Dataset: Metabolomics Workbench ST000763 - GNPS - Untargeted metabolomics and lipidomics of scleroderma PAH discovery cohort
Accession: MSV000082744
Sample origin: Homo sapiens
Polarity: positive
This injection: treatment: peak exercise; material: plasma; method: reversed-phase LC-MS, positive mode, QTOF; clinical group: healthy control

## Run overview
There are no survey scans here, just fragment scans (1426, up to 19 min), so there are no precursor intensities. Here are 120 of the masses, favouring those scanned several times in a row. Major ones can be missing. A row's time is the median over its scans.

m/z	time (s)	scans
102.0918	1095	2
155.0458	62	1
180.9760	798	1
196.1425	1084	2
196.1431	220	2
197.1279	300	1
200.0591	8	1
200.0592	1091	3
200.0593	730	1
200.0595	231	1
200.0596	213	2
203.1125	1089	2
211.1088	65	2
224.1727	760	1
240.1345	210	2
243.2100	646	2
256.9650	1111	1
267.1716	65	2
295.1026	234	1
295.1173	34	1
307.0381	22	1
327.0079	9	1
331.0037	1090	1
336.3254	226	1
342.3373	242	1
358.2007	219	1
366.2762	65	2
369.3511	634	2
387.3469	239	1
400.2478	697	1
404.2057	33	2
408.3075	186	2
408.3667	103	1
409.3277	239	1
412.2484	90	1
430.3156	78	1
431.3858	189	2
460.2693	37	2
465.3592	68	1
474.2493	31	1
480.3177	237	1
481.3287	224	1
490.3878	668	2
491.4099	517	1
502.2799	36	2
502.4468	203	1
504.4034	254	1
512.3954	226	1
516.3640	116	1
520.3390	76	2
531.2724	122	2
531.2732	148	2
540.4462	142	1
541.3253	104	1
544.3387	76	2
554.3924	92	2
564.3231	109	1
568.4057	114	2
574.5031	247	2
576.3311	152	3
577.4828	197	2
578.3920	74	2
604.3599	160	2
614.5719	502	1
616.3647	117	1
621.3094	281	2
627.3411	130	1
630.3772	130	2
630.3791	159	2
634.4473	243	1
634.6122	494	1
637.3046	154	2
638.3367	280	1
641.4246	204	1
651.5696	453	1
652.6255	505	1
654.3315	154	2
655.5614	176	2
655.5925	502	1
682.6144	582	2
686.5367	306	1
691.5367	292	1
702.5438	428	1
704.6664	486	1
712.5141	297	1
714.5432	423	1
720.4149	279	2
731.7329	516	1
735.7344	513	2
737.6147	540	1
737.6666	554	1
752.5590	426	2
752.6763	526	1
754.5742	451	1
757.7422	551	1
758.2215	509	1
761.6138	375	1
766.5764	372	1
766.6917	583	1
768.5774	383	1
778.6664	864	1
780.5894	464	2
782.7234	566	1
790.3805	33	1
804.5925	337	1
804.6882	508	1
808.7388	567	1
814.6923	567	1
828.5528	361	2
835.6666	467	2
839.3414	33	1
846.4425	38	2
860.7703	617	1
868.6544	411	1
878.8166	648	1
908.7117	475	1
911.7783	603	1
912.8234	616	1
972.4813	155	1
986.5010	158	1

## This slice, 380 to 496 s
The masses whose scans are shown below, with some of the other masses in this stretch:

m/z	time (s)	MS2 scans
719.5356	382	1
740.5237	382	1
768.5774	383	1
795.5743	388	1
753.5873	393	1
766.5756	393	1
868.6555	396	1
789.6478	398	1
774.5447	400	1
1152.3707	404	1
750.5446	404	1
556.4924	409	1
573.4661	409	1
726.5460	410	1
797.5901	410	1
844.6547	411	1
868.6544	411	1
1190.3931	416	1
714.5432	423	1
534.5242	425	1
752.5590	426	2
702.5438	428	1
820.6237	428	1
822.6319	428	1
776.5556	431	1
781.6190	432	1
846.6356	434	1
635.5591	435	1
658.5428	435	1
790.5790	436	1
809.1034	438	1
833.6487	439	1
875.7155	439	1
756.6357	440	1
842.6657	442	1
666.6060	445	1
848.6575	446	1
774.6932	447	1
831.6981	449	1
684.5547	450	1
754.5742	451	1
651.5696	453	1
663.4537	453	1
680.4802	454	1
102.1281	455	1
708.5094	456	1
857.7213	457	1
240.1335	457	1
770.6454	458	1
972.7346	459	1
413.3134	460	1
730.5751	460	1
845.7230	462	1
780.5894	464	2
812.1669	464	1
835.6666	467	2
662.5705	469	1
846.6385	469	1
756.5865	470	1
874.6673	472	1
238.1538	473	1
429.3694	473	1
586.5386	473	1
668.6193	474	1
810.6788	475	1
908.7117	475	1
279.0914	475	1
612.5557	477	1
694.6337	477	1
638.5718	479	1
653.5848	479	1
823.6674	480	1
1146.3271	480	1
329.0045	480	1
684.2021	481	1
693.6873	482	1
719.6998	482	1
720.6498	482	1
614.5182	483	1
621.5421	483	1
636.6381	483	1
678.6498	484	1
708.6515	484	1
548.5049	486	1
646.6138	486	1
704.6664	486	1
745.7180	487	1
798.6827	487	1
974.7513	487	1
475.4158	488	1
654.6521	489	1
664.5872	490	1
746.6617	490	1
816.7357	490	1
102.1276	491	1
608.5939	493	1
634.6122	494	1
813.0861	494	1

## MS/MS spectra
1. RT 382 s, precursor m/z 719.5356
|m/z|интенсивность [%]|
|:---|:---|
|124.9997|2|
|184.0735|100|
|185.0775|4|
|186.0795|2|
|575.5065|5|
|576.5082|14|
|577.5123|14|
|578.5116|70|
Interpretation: Tentative composition C39H77NO8P+. What was isolated is the M+1 isotope of that ion. Estimated probability 0.57.

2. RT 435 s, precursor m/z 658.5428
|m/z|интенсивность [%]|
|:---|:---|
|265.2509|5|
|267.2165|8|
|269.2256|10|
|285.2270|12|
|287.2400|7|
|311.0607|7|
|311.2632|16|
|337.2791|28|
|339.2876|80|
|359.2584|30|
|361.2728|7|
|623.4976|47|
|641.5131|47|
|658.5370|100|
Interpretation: Tentative composition C41H72NO5+.
Annotated peaks:
  658.5370 precursor
  641.5131 C41H69O5+ (loss of NH3)
  361.2728 C23H37O3+
  359.2584 C23H35O3+
  339.2876 C21H39O3+
  269.2256 C20H29+

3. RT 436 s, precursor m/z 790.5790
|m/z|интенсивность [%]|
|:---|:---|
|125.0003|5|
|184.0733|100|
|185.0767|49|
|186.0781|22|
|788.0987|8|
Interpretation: Tentative composition C42H82N2O9P+. What was isolated is the M+1 isotope of that ion. Estimated probability 0.78.

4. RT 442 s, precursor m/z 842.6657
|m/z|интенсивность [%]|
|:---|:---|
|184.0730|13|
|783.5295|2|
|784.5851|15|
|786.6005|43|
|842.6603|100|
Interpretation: C48H93NO8P+; most likely C48H92NO8P as [M+H]+. No structure assigned. Estimated probability 0.83. Likely class: Glycerophospholipids.
Annotated peaks:
  842.6603 precursor
  786.6005 C44H85NO8P+ (loss of C4H8)
  784.5851 C44H83NO8P+ (loss of C4H10)
  184.0730 C5H15NO4P+

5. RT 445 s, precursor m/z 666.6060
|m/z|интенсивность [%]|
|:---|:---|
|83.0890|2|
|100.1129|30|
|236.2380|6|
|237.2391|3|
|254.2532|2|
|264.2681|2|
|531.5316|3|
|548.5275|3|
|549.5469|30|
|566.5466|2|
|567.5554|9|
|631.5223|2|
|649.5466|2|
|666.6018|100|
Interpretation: Tentative composition C41H80NO5+. This scan alone may not settle the call. Estimated probability 0.63.
Annotated peaks:
  666.6018 precursor
  264.2681 C18H34N+
  236.2380 C16H30N+

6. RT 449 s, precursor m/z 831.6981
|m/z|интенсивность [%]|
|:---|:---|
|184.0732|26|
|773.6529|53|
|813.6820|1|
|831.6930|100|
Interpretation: Likely the lipid SM 42:1;O3 (C47H95N2O7P, [M+H]+). This scan alone may not settle the call. Estimated probability 0.76.
Annotated peaks:
  831.6930 precursor
  773.6529 C44H90N2O6P+ (loss of C3H6O)
  184.0732 C5H15NO4P+

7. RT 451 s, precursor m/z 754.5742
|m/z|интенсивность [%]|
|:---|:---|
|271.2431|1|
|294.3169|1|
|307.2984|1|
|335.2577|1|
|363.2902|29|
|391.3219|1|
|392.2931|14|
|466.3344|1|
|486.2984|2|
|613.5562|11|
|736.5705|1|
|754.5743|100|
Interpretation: Tentatively the lipid PE O-38:4 (C43H80NO7P, [M+H]+). Estimated probability 0.60.
Annotated peaks:
  754.5743 precursor
  613.5562 C41H73O3+
  486.2984 C25H45NO6P+
  363.2902 C23H39O3+

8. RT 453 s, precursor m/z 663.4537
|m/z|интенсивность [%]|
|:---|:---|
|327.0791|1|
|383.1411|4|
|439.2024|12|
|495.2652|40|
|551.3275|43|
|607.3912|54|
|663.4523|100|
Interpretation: C42H63O4P, seen as [M+H]+. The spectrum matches Tris(2,4-di-tert-butylphenyl)phosphate, CC(C)(C)c1ccc(OP(=O)(Oc2ccc(C(C)(C)C)cc2C(C)(C)C)Oc2ccc(C(C)(C)C)cc2C(C)(C)C)c(C(C)(C)C)c1 (MSI level 2).
Annotated peaks:
  663.4523 precursor
  607.3912 C38H56O4P+ (loss of C4H8)
  551.3275 C34H48O4P+
  495.2652 C30H40O4P+
  439.2024 C26H32O4P+
  383.1411 C22H24O4P+

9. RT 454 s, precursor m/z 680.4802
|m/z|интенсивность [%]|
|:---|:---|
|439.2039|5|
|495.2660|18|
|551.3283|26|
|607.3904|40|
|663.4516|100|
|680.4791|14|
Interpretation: Comes out with scan 8, and the two masses fit one molecule, C42H63O4P, as [M+H]+ there and [M+NH4]+ here. Likely Tris(2,4-di-tert-butylphenyl)phosphate, CC(C)(C)c1ccc(OP(=O)(Oc2ccc(C(C)(C)C)cc2C(C)(C)C)Oc2ccc(C(C)(C)C)cc2C(C)(C)C)c(C(C)(C)C)c1 (C42H63O4P, [M+NH4]+). Estimated probability 0.73. Likely class: Organic phosphoric acids and derivatives.
Chance of each structure for C42H63O4P [M+NH4]+:
  Tris(2,4-di-tert-butylphenyl)phosphate, CC(C)(C)c1ccc(OP(=O)(Oc2ccc(C(C)(C)C)cc2C(C)(C)C)Oc2ccc(C(C)(C)C)cc2C(C)(C)C)c(C(C)(C)C)c1, p=0.73
  tris(3,5-ditert-butylphenyl) phosphate, CC(C)(C)c1cc(OP(=O)(Oc2cc(C(C)(C)C)cc(C(C)(C)C)c2)Oc2cc(C(C)(C)C)cc(C(C)(C)C)c2)cc(C(C)(C)C)c1, p=0.04
  something else, p=0.23
Annotated peaks:
  680.4791 precursor
  663.4516 C42H64O4P+ (loss of NH3)
  607.3904 C38H56O4P+ (loss of C4H11N)
  551.3283 C34H48O4P+
  495.2660 C30H40O4P+
  439.2039 C26H32O4P+

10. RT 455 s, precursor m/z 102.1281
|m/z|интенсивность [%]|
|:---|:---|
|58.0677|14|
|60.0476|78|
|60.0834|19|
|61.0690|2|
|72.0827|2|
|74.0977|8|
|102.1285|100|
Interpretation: Tentative composition C6H16N+. Much of the strong signal is not assigned to this ion.

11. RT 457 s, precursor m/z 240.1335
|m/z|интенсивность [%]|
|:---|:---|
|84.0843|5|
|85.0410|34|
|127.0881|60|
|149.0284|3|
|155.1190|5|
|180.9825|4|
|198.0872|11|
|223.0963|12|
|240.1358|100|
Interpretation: Losses from the precursor: C3H6 to 198.0872. Small ions: 155.1190 C8H15N2O+.

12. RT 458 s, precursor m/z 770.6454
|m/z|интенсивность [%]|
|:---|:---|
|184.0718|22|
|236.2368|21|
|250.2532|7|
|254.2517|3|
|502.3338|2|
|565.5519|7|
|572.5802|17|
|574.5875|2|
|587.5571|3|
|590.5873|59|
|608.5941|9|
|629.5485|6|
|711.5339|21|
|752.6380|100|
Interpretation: Likely the lipid HexCer 39:1;O2 (C45H87NO8, [M+H]+). Estimated probability 0.89.
Annotated peaks:
  752.6380 C45H86NO7+ (loss of H2O)
  590.5873 C39H76NO2+
  572.5802 C39H74NO+
  250.2532 C17H32N+
  236.2368 C16H30N+

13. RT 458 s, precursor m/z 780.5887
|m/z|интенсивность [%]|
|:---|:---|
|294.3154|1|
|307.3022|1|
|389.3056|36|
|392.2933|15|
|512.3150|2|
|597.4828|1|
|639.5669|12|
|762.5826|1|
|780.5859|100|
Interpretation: Tentatively the lipid PE O-40:5 (C45H82NO7P, [M+H]+). Estimated probability 0.52.
Annotated peaks:
  780.5859 precursor
  512.3150 C27H47NO6P+
  389.3056 C25H41O3+

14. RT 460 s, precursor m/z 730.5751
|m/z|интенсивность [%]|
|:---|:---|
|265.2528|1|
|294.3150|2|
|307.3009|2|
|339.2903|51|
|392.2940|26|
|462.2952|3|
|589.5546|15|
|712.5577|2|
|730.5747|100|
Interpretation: Tentatively the lipid PE O-36:2 (C41H80NO7P, [M+H]+). Estimated probability 0.55.
Annotated peaks:
  730.5747 precursor
  589.5546 C39H73O3+
  339.2903 C21H39O3+
  307.3009 C21H39O+

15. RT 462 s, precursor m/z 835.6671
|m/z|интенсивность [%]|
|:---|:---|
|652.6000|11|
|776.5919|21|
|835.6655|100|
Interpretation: [M+Na]+ of SM 42:2;O2, C47H93N2O6P. Estimated probability 0.95.
Annotated peaks:
  835.6655 precursor
  776.5919 C44H84NNaO6P+ (loss of C3H9N)

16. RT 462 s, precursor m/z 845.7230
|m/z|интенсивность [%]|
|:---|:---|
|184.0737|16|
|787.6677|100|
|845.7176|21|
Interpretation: Tentative composition C48H97N2O9+. This ion alone may not settle the call. Estimated probability 0.55.
Annotated peaks:
  845.7176 precursor
  787.6677 C46H91O9+ (loss of C2H6N2)

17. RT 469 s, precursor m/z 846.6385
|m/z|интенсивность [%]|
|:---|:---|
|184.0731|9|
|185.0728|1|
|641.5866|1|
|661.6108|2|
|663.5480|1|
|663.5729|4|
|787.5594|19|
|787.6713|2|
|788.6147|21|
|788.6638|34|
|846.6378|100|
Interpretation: Tentative composition C48H90NNaO7P+. This scan alone may not settle the call.

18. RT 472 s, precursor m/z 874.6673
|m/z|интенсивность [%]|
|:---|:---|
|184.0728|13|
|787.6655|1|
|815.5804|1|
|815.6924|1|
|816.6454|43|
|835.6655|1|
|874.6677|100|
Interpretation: Tentative composition C52H93NO7P+.

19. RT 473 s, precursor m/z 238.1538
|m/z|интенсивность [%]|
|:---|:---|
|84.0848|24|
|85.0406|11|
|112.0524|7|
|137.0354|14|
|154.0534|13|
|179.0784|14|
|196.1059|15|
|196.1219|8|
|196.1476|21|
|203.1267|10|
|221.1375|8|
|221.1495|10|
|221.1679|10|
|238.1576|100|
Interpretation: Small ions: 85.0406 C3H5N2O+.

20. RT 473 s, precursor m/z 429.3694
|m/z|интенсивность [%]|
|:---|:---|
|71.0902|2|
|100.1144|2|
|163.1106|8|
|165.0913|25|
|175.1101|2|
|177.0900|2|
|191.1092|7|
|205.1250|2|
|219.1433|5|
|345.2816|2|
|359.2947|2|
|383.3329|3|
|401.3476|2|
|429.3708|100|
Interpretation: Ion formula C29H49O2+; adduct and structure open. This scan alone may not settle the call. Estimated probability 0.95.
Annotated peaks:
  429.3708 precursor
  383.3329 C27H43O+ (loss of C2H6O)
  359.2947 C24H39O2+ (loss of C5H10)
  165.0913 C10H13O2+

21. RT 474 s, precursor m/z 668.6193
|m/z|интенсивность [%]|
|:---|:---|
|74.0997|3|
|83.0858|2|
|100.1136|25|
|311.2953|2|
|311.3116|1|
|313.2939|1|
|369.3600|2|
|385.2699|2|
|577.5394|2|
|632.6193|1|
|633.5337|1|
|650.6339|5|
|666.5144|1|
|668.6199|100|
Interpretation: Tentative composition C41H82NO5+.

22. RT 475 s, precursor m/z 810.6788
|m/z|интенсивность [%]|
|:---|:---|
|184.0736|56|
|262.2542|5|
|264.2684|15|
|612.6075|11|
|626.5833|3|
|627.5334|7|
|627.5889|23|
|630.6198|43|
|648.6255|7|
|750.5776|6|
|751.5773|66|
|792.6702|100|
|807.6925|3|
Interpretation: Losses from the precursor: H2O to 792.6702, C6H12O6 to 630.6198.

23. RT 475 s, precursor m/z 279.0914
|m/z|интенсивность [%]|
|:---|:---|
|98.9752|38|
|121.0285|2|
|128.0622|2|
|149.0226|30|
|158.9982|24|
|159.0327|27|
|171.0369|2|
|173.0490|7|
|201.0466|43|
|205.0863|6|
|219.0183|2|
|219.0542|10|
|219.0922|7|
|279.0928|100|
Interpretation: Likely metal adduct ion. Estimated probability 0.56.

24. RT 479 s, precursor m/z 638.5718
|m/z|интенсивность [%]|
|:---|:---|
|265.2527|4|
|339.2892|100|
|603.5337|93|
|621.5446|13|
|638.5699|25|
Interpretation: DG 18:1_18:1, C39H72O5, [M+NH4]+; diacylglycerol by its class-specific fragments.
Annotated peaks:
  638.5699 precursor
  621.5446 C39H73O5+ (loss of NH3)
  603.5337 C39H71O4+ (loss of H2O + NH3)
  339.2892 C21H39O3+

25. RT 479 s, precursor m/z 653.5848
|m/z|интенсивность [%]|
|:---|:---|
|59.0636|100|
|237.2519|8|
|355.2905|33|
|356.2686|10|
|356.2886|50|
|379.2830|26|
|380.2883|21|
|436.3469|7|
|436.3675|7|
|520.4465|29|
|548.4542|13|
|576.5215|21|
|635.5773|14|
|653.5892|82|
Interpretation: Tentative composition C39H77N2O5+. This scan alone may not settle the call.

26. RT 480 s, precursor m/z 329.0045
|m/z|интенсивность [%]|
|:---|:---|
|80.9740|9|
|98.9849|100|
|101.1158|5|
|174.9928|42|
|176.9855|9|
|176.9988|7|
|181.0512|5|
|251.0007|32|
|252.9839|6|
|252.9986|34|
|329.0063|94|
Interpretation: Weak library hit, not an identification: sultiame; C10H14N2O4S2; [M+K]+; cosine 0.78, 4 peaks.

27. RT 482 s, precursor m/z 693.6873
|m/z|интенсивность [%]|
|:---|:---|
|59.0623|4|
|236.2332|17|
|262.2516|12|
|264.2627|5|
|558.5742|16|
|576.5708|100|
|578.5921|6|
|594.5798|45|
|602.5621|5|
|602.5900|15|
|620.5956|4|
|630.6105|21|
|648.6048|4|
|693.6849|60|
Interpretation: Candidate ion formulas, none certain: C44H89N2O3+, score 0.59. The first would be C44H88N2O3 as [M+H]+. Assuming C44H89N2O3+: assigned ions: 594.5798 C38H76NO3+, 576.5708 C38H74NO2+, 262.2516 C18H32N+.

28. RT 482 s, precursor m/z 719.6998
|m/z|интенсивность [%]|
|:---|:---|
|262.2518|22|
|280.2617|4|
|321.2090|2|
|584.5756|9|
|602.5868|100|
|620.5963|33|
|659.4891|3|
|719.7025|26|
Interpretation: Candidate ion formulas, none certain: C46H91N2O3+, score 0.29.

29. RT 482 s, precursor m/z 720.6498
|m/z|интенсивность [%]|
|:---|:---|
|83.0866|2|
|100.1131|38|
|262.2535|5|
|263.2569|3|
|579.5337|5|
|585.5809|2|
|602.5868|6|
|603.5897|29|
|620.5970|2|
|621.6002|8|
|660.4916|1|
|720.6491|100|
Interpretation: C45H86NO5+; most likely C45H85NO5 as [M+H]+. No structure assigned. Estimated probability 0.70.
Chance of each structure for C45H85NO5 [M+H]+:
  CCCCCCCCC=CCCCCCCCC(=O)OCC(COCCN(CC)CC)OC(=O)CCCCCCCC=CCCCCCCCC, p=0.25
  something else, p=0.75
Annotated peaks:
  720.6491 precursor
  621.6002 C44H77O+
  620.5970 C40H78NO3+
  603.5897 C44H75+
  602.5868 C40H76NO2+
  585.5809 C37H77O4+
  579.5337 C37H71O4+
  262.2535 C18H32N+
  100.1131 C6H14N+

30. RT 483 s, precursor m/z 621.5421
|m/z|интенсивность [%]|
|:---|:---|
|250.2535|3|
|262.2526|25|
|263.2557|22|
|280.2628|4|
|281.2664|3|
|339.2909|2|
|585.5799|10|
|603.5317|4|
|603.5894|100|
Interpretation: Comes out with scan 24, and the two masses fit one molecule, C39H72O5, as [M+NH4]+ there and [M+H]+ here. That would make the ion C39H73O5+.

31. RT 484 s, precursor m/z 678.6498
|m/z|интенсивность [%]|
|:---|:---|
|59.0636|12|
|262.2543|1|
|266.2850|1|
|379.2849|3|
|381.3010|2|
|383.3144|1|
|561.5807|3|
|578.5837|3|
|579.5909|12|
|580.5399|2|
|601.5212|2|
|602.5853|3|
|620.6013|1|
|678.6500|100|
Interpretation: Likely inorganic or metal-containing ion. Estimated probability 0.80.

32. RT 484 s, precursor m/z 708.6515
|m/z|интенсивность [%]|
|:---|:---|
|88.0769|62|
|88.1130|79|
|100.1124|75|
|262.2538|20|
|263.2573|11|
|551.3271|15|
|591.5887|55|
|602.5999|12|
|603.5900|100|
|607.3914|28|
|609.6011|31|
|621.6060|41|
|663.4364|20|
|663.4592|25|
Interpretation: Small ions: 100.1124 C6H14N+, 88.1130 C5H14N+.

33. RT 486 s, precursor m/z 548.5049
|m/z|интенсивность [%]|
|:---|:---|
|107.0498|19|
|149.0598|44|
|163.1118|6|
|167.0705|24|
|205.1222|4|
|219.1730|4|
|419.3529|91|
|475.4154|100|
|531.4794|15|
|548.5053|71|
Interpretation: Likely Irganox 1076, CCCCCCCCCCCCCCCCCCOC(=O)CCc1cc(C(C)(C)C)c(O)c(C(C)(C)C)c1 or a close isomer (C35H62O3, [M+NH4]+). Estimated probability 0.87. Likely class: Fatty Acyls.
Chance of each structure for C35H62O3 [M+NH4]+:
  Irganox 1076, CCCCCCCCCCCCCCCCCCOC(=O)CCc1cc(C(C)(C)C)c(O)c(C(C)(C)C)c1, p=0.39
  octadecyl 3-(2,3-ditert-butyl-4-hydroxyphenyl)propanoate, CCCCCCCCCCCCCCCCCCOC(=O)CCc1ccc(O)c(C(C)(C)C)c1C(C)(C)C, p=0.03
  something else, p=0.58
Annotated peaks:
  548.5053 precursor
  531.4794 C35H63O3+ (loss of NH3)
  475.4154 C31H55O3+ (loss of C4H11N)
  419.3529 C27H47O3+
  167.0705 C9H11O3+
  163.1118 C11H15O+
  149.0598 C9H9O2+
  107.0498 C7H7O+

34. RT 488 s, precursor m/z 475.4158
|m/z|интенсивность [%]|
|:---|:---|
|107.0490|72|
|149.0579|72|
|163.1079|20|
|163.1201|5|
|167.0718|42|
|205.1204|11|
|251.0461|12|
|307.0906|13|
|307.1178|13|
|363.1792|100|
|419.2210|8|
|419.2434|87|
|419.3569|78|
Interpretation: Ion formula C31H55O3+; adduct and structure open. This scan alone may not settle the call.

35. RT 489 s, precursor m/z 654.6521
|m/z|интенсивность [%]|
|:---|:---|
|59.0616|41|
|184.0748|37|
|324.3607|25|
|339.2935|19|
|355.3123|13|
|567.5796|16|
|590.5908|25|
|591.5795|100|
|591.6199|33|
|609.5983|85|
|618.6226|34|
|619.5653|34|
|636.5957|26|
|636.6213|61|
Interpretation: Likely inorganic or metal-containing ion. Estimated probability 0.65.

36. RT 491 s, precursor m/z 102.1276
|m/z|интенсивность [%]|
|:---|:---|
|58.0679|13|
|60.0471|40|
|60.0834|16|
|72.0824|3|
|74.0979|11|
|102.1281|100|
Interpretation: Tentative composition C6H16N+.

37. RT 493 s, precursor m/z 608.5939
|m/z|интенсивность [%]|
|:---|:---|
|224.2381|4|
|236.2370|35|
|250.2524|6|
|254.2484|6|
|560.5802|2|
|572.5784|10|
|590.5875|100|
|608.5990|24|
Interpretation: Tentatively the lipid Cer 39:1;O2 (C39H77NO3, [M+H]+). Estimated probability 0.62.
Annotated peaks:
  608.5990 precursor
  590.5875 C39H76NO2+ (loss of H2O)
  572.5784 C39H74NO+ (loss of 2 H2O)
  254.2484 C16H32NO+
  250.2524 C17H32N+
  236.2370 C16H30N+

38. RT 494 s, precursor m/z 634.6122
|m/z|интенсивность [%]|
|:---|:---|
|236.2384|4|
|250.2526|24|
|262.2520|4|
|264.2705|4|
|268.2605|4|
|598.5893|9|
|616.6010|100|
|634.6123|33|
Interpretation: C41H80NO3+; most likely C41H79NO3 as [M+H]+. No structure assigned. Estimated probability 0.99. Likely class: Sphingolipids.
Annotated peaks:
  634.6123 precursor
  616.6010 C41H78NO2+ (loss of H2O)
  598.5893 C41H76NO+ (loss of 2 H2O)
  250.2526 C17H32N+

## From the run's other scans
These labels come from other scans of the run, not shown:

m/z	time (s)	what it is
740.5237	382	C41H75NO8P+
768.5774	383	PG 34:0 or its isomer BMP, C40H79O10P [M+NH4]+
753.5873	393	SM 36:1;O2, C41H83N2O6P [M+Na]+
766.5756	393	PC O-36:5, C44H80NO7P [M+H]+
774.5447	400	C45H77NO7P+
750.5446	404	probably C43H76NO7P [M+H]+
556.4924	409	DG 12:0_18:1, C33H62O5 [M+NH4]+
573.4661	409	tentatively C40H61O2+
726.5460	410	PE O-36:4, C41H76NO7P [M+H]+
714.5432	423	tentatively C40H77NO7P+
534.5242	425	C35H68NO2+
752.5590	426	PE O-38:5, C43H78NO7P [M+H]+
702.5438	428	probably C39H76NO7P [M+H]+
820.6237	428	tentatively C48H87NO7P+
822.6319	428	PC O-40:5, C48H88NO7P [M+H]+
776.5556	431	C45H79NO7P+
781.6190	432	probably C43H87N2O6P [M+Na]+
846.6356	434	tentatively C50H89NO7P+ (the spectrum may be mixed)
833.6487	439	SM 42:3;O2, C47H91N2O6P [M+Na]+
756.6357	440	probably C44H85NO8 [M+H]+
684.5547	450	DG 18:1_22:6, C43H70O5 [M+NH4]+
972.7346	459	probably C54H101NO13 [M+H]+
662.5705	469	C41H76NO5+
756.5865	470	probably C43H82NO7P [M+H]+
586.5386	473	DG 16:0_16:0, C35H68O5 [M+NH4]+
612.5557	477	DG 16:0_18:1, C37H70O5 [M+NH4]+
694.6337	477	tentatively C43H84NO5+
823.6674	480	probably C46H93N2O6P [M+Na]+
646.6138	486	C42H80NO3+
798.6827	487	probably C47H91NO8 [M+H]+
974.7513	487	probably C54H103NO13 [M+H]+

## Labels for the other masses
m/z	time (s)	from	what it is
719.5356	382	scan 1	perhaps an isotope peak of C39H77NO8P+
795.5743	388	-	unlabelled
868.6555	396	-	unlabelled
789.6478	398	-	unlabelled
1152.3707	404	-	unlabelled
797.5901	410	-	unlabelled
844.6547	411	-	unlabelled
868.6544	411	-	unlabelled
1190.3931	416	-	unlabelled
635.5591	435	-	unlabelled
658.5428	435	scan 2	tentatively C41H72NO5+
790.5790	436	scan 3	perhaps an isotope peak of C42H82N2O9P+
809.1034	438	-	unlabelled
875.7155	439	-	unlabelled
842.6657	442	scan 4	probably C48H92NO8P [M+H]+
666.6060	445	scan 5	tentatively C41H80NO5+
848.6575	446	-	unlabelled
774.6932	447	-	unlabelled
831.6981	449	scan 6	likely SM 42:1;O3, C47H95N2O7P [M+H]+
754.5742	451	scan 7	tentatively PE O-38:4, C43H80NO7P [M+H]+
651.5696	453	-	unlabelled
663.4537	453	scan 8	putatively Tris(2,4-di-tert-butylphenyl)phosphate, C42H63O4P [M+H]+, usually a lab contaminant
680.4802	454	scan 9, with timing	probably [M+NH4]+ of the molecule that gives 663.4537 (putatively Tris(2,4-di-tert-butylphenyl)phosphate), usually a lab contaminant
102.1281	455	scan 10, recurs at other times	tentatively C6H16N+ (the spectrum may be mixed) (perhaps background, or a peak's tail)
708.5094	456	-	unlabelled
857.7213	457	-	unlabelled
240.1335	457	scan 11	unlabelled
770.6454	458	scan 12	likely HexCer 39:1;O2, C45H87NO8 [M+H]+
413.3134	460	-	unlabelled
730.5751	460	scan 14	tentatively PE O-36:2, C41H80NO7P [M+H]+
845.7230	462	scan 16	tentatively C48H97N2O9+
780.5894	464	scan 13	tentatively PE O-40:5, C45H82NO7P [M+H]+
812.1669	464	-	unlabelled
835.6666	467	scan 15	SM 42:2;O2, C47H93N2O6P [M+Na]+
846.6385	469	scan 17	tentatively C48H90NNaO7P+
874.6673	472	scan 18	tentatively C52H93NO7P+
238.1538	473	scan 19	unlabelled
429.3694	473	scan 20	probably C29H49O2+
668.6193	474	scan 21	tentatively C41H82NO5+
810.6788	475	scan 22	unlabelled
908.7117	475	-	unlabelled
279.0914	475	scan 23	probably a metal adduct ion
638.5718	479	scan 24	DG 18:1_18:1, C39H72O5 [M+NH4]+
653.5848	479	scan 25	tentatively C39H77N2O5+
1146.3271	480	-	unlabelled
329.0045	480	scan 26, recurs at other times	unlabelled (perhaps background, or a peak's tail)
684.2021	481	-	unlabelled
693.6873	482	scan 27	unlabelled
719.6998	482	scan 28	unlabelled
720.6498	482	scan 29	probably C45H85NO5 [M+H]+
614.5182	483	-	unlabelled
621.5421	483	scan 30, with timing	probably [M+H]+ of the molecule that gives 638.5718 (DG 18:1_18:1)
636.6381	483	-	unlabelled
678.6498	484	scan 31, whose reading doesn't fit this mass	unlabelled
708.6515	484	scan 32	unlabelled
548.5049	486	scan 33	likely Irganox 1076 or an isomer, C35H62O3 [M+NH4]+, usually a lab contaminant
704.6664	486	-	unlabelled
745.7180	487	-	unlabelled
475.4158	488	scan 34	probably C31H55O3+
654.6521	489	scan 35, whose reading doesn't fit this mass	unlabelled
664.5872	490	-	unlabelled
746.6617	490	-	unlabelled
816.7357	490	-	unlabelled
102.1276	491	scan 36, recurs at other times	tentatively C6H16N+ (perhaps background, or a peak's tail)
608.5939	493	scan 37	tentatively Cer 39:1;O2, C39H77NO3 [M+H]+
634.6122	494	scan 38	probably C41H79NO3 [M+H]+
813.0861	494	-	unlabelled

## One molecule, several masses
- At 453 s, 2 masses probably come from one molecule, putatively Tris(2,4-di-tert-butylphenyl)phosphate (C42H63O4P), usually a lab contaminant: 663.4537 [M+H]+ and 680.4802 [M+NH4]+.
- At 479 s, 2 masses probably come from one molecule, DG 18:1_18:1 (C39H72O5): 638.5718 [M+NH4]+ and 621.5421 [M+H]+.